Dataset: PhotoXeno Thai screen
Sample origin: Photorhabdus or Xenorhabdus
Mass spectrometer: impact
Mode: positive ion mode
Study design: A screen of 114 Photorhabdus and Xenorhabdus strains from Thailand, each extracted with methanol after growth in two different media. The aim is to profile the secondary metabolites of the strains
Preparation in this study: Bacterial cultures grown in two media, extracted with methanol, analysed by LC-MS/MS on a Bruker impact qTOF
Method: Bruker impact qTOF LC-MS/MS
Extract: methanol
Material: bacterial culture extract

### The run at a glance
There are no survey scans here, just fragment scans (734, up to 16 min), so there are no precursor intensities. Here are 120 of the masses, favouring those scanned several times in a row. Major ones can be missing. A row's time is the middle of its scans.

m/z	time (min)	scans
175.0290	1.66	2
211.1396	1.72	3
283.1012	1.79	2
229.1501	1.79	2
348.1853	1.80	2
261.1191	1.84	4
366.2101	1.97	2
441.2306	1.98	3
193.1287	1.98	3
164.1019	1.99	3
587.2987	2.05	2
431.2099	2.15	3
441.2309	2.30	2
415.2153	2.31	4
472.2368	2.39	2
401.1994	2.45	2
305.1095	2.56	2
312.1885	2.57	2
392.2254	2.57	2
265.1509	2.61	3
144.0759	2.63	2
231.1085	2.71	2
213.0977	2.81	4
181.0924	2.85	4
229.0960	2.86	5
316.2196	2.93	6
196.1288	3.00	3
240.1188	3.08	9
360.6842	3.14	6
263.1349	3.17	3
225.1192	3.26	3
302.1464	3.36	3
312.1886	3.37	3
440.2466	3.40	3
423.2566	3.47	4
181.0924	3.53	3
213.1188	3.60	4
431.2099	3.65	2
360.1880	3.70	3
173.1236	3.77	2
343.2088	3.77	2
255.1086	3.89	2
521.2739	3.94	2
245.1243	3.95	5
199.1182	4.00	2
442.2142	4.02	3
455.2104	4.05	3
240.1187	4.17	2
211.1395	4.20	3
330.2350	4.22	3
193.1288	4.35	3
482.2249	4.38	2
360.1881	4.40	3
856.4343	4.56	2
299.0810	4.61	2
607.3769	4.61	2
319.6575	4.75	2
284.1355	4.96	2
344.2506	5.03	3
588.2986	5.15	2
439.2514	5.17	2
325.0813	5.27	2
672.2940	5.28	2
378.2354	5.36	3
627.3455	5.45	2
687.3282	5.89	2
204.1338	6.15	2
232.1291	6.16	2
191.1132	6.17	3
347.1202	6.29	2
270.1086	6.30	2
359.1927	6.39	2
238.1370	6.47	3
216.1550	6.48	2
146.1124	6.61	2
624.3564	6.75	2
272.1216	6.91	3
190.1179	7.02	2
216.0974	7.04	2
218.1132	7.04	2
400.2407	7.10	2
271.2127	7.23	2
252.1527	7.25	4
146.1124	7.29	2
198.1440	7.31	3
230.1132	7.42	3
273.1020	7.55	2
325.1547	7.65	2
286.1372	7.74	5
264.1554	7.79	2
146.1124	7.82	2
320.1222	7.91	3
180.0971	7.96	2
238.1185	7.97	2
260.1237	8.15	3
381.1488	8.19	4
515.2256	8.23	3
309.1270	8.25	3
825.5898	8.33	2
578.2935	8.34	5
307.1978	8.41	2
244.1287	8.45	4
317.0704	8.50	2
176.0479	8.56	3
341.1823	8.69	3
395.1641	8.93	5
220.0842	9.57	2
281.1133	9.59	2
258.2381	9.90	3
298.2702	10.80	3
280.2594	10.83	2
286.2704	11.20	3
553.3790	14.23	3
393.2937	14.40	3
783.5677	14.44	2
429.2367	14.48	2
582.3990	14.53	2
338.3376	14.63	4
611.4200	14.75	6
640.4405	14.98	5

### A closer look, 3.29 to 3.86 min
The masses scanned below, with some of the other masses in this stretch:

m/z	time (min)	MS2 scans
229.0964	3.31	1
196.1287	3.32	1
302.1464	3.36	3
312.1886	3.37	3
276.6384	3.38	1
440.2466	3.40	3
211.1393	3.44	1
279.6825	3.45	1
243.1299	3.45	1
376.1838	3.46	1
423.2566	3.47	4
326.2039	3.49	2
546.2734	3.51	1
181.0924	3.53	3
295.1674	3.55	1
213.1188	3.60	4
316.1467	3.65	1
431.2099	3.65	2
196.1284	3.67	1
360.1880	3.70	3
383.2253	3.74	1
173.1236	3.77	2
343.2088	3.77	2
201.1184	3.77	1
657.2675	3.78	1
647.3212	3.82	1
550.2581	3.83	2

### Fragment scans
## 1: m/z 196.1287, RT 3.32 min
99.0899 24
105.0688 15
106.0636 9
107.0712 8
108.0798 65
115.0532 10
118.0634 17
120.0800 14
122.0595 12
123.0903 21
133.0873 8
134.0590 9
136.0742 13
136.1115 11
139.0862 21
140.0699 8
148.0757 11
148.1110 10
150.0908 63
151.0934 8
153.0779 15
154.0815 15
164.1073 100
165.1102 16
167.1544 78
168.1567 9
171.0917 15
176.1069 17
Mass differences fit C3H6 to 154.0815. No confident formula. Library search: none.

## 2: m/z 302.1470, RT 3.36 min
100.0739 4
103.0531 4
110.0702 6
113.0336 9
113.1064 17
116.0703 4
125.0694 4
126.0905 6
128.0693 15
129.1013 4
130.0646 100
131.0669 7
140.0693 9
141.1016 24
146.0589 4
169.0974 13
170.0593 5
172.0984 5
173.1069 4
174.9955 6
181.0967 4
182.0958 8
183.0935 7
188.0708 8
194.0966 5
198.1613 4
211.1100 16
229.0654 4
Tentative composition C16H20N3O3+. This scan alone may not settle the call.
Possible structures for C16H19N3O3 [M+H]+ (probability):
- prolyltryptophan, O=C(O)C(Cc1c[nH]c2ccccc12)NC(=O)C1CCCN1 24%
- something else 76%
Peaks:
- m/z 110.0702 C5H8N3+
- m/z 113.0336 C4H5N2O2+
- m/z 113.1064 C6H13N2+
- m/z 116.0703 C5H10NO2+
- m/z 126.0905 C7H12NO+
- m/z 128.0693 C6H10NO2+
- m/z 129.1013 C6H13N2O+
- m/z 130.0646 C9H8N+
- m/z 140.0693 C7H10NO2+
- m/z 141.1016 C7H13N2O+
- m/z 169.0974 C8H13N2O2+
- m/z 170.0593 C11H8NO+
- m/z 173.1069 C11H13N2+
- m/z 182.0958 C13H12N+
- m/z 188.0708 C11H10NO2+
- m/z 194.0966 C14H12N+
- m/z 211.1100 C15H15O+ (CH5N3O2 lost)

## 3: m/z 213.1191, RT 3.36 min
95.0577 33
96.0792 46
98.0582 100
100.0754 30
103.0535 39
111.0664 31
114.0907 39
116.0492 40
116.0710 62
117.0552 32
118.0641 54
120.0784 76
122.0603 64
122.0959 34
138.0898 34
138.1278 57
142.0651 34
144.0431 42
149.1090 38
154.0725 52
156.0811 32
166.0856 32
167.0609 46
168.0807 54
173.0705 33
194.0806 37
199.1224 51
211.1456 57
Fragments with one fitting formula: 138.1278 C9H16N+, 116.0710 C5H10NO2+. No confident formula. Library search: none.

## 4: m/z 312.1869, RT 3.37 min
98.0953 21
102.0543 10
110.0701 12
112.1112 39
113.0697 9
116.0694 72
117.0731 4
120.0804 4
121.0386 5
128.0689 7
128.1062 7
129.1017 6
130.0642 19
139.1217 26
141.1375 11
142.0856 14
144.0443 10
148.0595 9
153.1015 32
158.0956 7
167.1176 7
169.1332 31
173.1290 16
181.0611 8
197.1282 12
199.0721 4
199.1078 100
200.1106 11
Fragments with one fitting formula: 141.1375 C8H17N2+, 116.0694 C5H10NO2+, 112.1112 C7H14N+, 102.0543 C4H8NO2+, 98.0953 C6H12N+. No confident formula. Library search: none.

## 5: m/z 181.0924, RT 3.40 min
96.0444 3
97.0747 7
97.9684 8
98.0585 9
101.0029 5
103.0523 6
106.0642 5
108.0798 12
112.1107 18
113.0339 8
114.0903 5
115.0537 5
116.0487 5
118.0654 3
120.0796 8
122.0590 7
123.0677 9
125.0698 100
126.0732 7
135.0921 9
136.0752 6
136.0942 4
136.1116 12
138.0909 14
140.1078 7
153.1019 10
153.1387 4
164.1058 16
Fragments with one fitting formula: 112.1107 C7H14N+. No confident formula. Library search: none.

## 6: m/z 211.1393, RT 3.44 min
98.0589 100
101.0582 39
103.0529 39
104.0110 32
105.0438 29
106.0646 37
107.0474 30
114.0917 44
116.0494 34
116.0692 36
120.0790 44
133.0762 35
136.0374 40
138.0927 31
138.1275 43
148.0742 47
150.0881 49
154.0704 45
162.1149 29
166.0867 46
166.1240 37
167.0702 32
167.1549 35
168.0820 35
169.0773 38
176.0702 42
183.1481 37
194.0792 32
Fragments with one fitting formula: 138.1275 C9H16N+, 116.0692 C5H10NO2+. No confident formula. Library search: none.

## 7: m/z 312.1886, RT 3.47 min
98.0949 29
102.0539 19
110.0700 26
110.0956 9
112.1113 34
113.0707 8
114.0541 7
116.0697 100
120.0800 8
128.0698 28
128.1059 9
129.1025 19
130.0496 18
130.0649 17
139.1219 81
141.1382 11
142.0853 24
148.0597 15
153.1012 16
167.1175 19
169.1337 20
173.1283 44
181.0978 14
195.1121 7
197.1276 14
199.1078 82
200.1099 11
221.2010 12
Fragments with one fitting formula: 141.1382 C8H17N2+, 116.0697 C5H10NO2+, 112.1113 C7H14N+, 102.0539 C4H8NO2+, 98.0949 C6H12N+. Tentative formulas, best first: C15H26N3O4+, score 0.31. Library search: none.

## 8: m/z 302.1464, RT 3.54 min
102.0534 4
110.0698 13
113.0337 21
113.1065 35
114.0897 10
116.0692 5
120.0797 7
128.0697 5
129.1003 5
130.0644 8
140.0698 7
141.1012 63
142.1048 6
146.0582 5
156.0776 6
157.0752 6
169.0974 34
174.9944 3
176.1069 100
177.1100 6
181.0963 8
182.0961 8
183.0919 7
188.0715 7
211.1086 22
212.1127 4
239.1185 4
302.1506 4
Tentative composition C16H20N3O3+. This scan alone may not settle the call.
Possible structures for C16H19N3O3 [M+H]+ (probability):
- prolyltryptophan, O=C(O)C(Cc1c[nH]c2ccccc12)NC(=O)C1CCCN1 17%
- something else 83%
Peaks:
- m/z 110.0698 C5H8N3+
- m/z 113.0337 C4H5N2O2+
- m/z 113.1065 C6H13N2+
- m/z 114.0897 C6H12NO+
- m/z 116.0692 C5H10NO2+
- m/z 128.0697 C6H10NO2+
- m/z 129.1003 C6H13N2O+
- m/z 130.0644 C9H8N+
- m/z 140.0698 C7H10NO2+
- m/z 141.1012 C7H13N2O+
- m/z 146.0582 C9H8NO+
- m/z 157.0752 C10H9N2+
- m/z 169.0974 C8H13N2O2+
- m/z 176.1069 C11H14NO+
- m/z 181.0963 C9H13N2O2+
- m/z 182.0961 C13H12N+
- m/z 183.0919 C12H11N2+
- m/z 188.0715 C11H10NO2+
- m/z 302.1506 C16H20N3O3+ precursor

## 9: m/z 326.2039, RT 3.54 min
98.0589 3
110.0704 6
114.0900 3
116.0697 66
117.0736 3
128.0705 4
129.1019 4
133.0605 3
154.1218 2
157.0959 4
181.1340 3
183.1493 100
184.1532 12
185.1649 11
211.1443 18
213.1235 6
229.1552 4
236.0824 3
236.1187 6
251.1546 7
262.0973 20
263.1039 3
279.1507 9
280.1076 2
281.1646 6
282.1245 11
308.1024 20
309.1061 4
Likely formula C16H27N3O4 ([M+H]+, ion C16H28N3O4+). This scan alone may not settle the call.
Peaks:
- m/z 110.0704 C5H8N3+
- m/z 116.0697 C5H10NO2+
- m/z 157.0959 C7H13N2O2+
- m/z 183.1493 C10H19N2O+
- m/z 185.1649 C10H21N2O+
- m/z 211.1443 C11H19N2O2+
- m/z 213.1235 C10H17N2O3+

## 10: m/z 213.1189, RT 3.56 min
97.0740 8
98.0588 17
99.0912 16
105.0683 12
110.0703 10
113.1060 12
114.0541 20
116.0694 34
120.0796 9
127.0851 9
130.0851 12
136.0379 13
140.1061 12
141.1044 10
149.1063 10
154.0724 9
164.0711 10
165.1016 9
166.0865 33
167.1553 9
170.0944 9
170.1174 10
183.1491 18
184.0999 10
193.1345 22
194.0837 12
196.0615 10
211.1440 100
Fragments with one fitting formula: 116.0694 C5H10NO2+, 113.1060 C6H13N2+, 99.0912 C5H11N2+. No confident formula. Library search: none.

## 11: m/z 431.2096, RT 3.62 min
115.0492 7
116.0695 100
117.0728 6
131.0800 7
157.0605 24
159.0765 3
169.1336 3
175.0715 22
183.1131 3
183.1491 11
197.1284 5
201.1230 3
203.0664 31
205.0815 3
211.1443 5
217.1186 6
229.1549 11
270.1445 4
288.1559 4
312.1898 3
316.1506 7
Likely formula C18H30N4O8 ([M+H]+, ion C18H31N4O8+). This scan alone may not settle the call.
Peaks:
- m/z 115.0492 C4H7N2O2+
- m/z 116.0695 C5H10NO2+
- m/z 131.0800 C5H11N2O2+
- m/z 157.0605 C6H9N2O3+
- m/z 175.0715 C6H11N2O4+
- m/z 183.1491 C10H19N2O+
- m/z 197.1284 C10H17N2O2+
- m/z 203.0664 C7H11N2O5+
- m/z 211.1443 C11H19N2O2+
- m/z 316.1506 C13H22N3O6+

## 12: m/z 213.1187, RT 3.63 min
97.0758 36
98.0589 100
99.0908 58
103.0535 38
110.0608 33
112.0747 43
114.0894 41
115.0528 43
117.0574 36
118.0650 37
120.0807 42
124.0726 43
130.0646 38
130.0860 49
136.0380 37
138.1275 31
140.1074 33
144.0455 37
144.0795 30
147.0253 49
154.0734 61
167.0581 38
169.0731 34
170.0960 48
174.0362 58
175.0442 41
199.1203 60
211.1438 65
Fragments with one fitting formula: 138.1275 C9H16N+, 99.0908 C5H11N2+. No confident formula. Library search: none.

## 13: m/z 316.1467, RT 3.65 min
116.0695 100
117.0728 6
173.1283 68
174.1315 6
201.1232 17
Tentative composition C13H22N3O6+.
Peaks:
- m/z 116.0695 C5H10NO2+
- m/z 173.1283 C8H17N2O2+
- m/z 201.1232 C9H17N2O3+

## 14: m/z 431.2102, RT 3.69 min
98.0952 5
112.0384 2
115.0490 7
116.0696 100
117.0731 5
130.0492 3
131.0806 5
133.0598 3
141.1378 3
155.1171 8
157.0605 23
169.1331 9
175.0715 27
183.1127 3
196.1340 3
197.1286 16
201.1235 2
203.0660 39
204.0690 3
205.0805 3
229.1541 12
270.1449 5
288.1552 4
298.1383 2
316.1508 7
Likely formula C18H30N4O8 ([M+H]+, ion C18H31N4O8+). This scan alone may not settle the call.
Peaks:
- m/z 98.0952 C6H12N+
- m/z 115.0490 C4H7N2O2+
- m/z 116.0696 C5H10NO2+
- m/z 131.0806 C5H11N2O2+
- m/z 155.1171 C8H15N2O+
- m/z 157.0605 C6H9N2O3+
- m/z 169.1331 C9H17N2O+
- m/z 175.0715 C6H11N2O4+
- m/z 197.1286 C10H17N2O2+
- m/z 203.0660 C7H11N2O5+
- m/z 229.1541 C11H21N2O3+

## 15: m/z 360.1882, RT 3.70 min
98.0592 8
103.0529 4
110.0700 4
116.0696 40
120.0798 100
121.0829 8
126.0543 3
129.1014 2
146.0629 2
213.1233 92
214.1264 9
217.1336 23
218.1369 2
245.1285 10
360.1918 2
[M+H]+ of C19H25N3O4; probably Phe-Pro-Pro, NC(Cc1ccccc1)C(=O)N1CCCC1C(=O)N1CCCC1C(=O)O or a near isomer. Likely class: Polypeptides.
Peaks:
- m/z 98.0592 C5H8NO+
- m/z 103.0529 C8H7+
- m/z 116.0696 C5H10NO2+
- m/z 213.1233 C10H17N2O3+
- m/z 217.1336 C13H17N2O+
- m/z 245.1285 C14H17N2O2+
- m/z 360.1918 C19H26N3O4+ precursor

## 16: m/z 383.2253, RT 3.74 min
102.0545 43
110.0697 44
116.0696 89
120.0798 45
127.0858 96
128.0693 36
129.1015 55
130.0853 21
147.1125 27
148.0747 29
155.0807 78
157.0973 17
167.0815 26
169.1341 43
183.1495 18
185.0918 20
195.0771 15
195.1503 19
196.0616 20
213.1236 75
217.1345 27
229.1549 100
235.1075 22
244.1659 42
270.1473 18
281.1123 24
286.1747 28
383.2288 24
Likely formula C18H30N4O5 ([M+H]+, ion C18H31N4O5+). Likely class: Polypeptides. This scan alone may not settle the call.
Peaks:
- m/z 102.0545 C4H8NO2+
- m/z 110.0697 C5H8N3+
- m/z 116.0696 C5H10NO2+
- m/z 127.0858 C6H11N2O+
- m/z 128.0693 C6H10NO2+
- m/z 129.1015 C6H13N2O+
- m/z 130.0853 C6H12NO2+
- m/z 147.1125 C6H15N2O2+
- m/z 148.0747 C9H10NO+
- m/z 155.0807 C7H11N2O2+
- m/z 157.0973 C7H13N2O2+
- m/z 167.0815 C8H11N2O2+
- m/z 169.1341 C9H17N2O+
- m/z 183.1495 C10H19N2O+
- m/z 185.0918 C8H13N2O3+
- m/z 195.1503 C11H19N2O+
- m/z 213.1236 C10H17N2O3+
- m/z 217.1345 C13H17N2O+
- m/z 270.1473 C17H20NO2+
- m/z 281.1123 C13H17N2O5+
- m/z 286.1747 C13H24N3O4+ (C5H7NO lost)
- m/z 383.2288 C18H31N4O5+ precursor

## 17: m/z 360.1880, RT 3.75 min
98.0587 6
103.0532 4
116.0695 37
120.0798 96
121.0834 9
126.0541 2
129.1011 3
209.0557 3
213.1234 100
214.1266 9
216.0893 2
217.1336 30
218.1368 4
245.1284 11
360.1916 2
[M+H]+ of C19H25N3O4; probably Phe-Pro-Pro, NC(Cc1ccccc1)C(=O)N1CCCC1C(=O)N1CCCC1C(=O)O or a near isomer. Likely class: Polypeptides.
Peaks:
- m/z 98.0587 C5H8NO+
- m/z 103.0532 C8H7+
- m/z 116.0695 C5H10NO2+
- m/z 213.1234 C10H17N2O3+
- m/z 217.1336 C13H17N2O+
- m/z 245.1284 C14H17N2O2+
- m/z 360.1916 C19H26N3O4+ precursor

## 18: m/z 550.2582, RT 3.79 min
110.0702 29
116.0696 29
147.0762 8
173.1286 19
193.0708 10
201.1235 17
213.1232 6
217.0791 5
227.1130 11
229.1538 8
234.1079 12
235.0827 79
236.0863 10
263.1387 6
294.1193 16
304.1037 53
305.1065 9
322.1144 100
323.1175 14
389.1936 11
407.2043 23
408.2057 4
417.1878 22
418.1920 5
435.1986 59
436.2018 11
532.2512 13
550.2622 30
Tentative composition C24H36N7O8+. This scan alone may not settle the call.
Peaks:
- m/z 110.0702 C5H8N3+
- m/z 116.0696 C5H10NO2+
- m/z 147.0762 C5H11N2O3+
- m/z 173.1286 C8H17N2O2+
- m/z 201.1235 C9H17N2O3+
- m/z 213.1232 C10H17N2O3+
- m/z 229.1538 C11H21N2O3+
- m/z 322.1144 C13H16N5O5+
- m/z 532.2512 C24H34N7O7+ (H2O lost)
- m/z 550.2622 C24H36N7O8+ precursor

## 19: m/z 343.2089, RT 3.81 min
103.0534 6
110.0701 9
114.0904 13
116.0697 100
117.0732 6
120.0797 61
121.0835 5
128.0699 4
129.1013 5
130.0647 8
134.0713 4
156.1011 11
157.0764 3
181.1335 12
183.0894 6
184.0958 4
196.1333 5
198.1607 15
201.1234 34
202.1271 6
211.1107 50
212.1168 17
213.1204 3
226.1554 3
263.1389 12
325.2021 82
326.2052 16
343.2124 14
Fragments with one fitting formula: 116.0697 C5H10NO2+. Tentative formulas, best first: C19H27N4O2+, score 0.34. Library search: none.

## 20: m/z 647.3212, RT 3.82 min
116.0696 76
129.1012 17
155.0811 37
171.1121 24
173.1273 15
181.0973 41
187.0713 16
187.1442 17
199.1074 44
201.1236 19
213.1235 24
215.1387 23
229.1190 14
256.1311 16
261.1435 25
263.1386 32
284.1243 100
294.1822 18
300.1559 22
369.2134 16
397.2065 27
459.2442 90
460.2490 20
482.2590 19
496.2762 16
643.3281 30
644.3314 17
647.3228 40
Fragments with one fitting formula: 116.0696 C5H10NO2+. No confident formula. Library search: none.

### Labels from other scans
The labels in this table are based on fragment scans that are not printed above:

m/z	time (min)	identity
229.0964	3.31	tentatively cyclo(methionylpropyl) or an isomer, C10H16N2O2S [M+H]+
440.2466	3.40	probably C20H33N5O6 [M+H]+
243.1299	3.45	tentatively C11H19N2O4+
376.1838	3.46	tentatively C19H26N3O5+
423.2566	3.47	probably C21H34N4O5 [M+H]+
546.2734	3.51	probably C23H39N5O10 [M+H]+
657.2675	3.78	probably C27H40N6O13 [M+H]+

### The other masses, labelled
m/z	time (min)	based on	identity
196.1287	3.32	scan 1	no label
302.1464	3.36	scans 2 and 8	tentatively C16H20N3O3+
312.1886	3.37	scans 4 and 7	no label
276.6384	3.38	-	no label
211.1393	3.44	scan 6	no label
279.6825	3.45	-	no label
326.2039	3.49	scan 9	probably C16H27N3O4 [M+H]+
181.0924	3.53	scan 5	no label
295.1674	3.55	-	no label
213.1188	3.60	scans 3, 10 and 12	no label
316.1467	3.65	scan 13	tentatively C13H22N3O6+
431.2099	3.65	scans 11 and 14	probably C18H30N4O8 [M+H]+
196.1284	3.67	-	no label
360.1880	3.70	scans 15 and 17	likely Phe-Pro-Pro or an isomer, C19H25N3O4 [M+H]+
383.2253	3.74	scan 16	probably C18H30N4O5 [M+H]+
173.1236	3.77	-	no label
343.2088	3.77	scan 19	no label
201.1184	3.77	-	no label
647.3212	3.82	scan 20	no label
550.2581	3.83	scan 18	tentatively C24H36N7O8+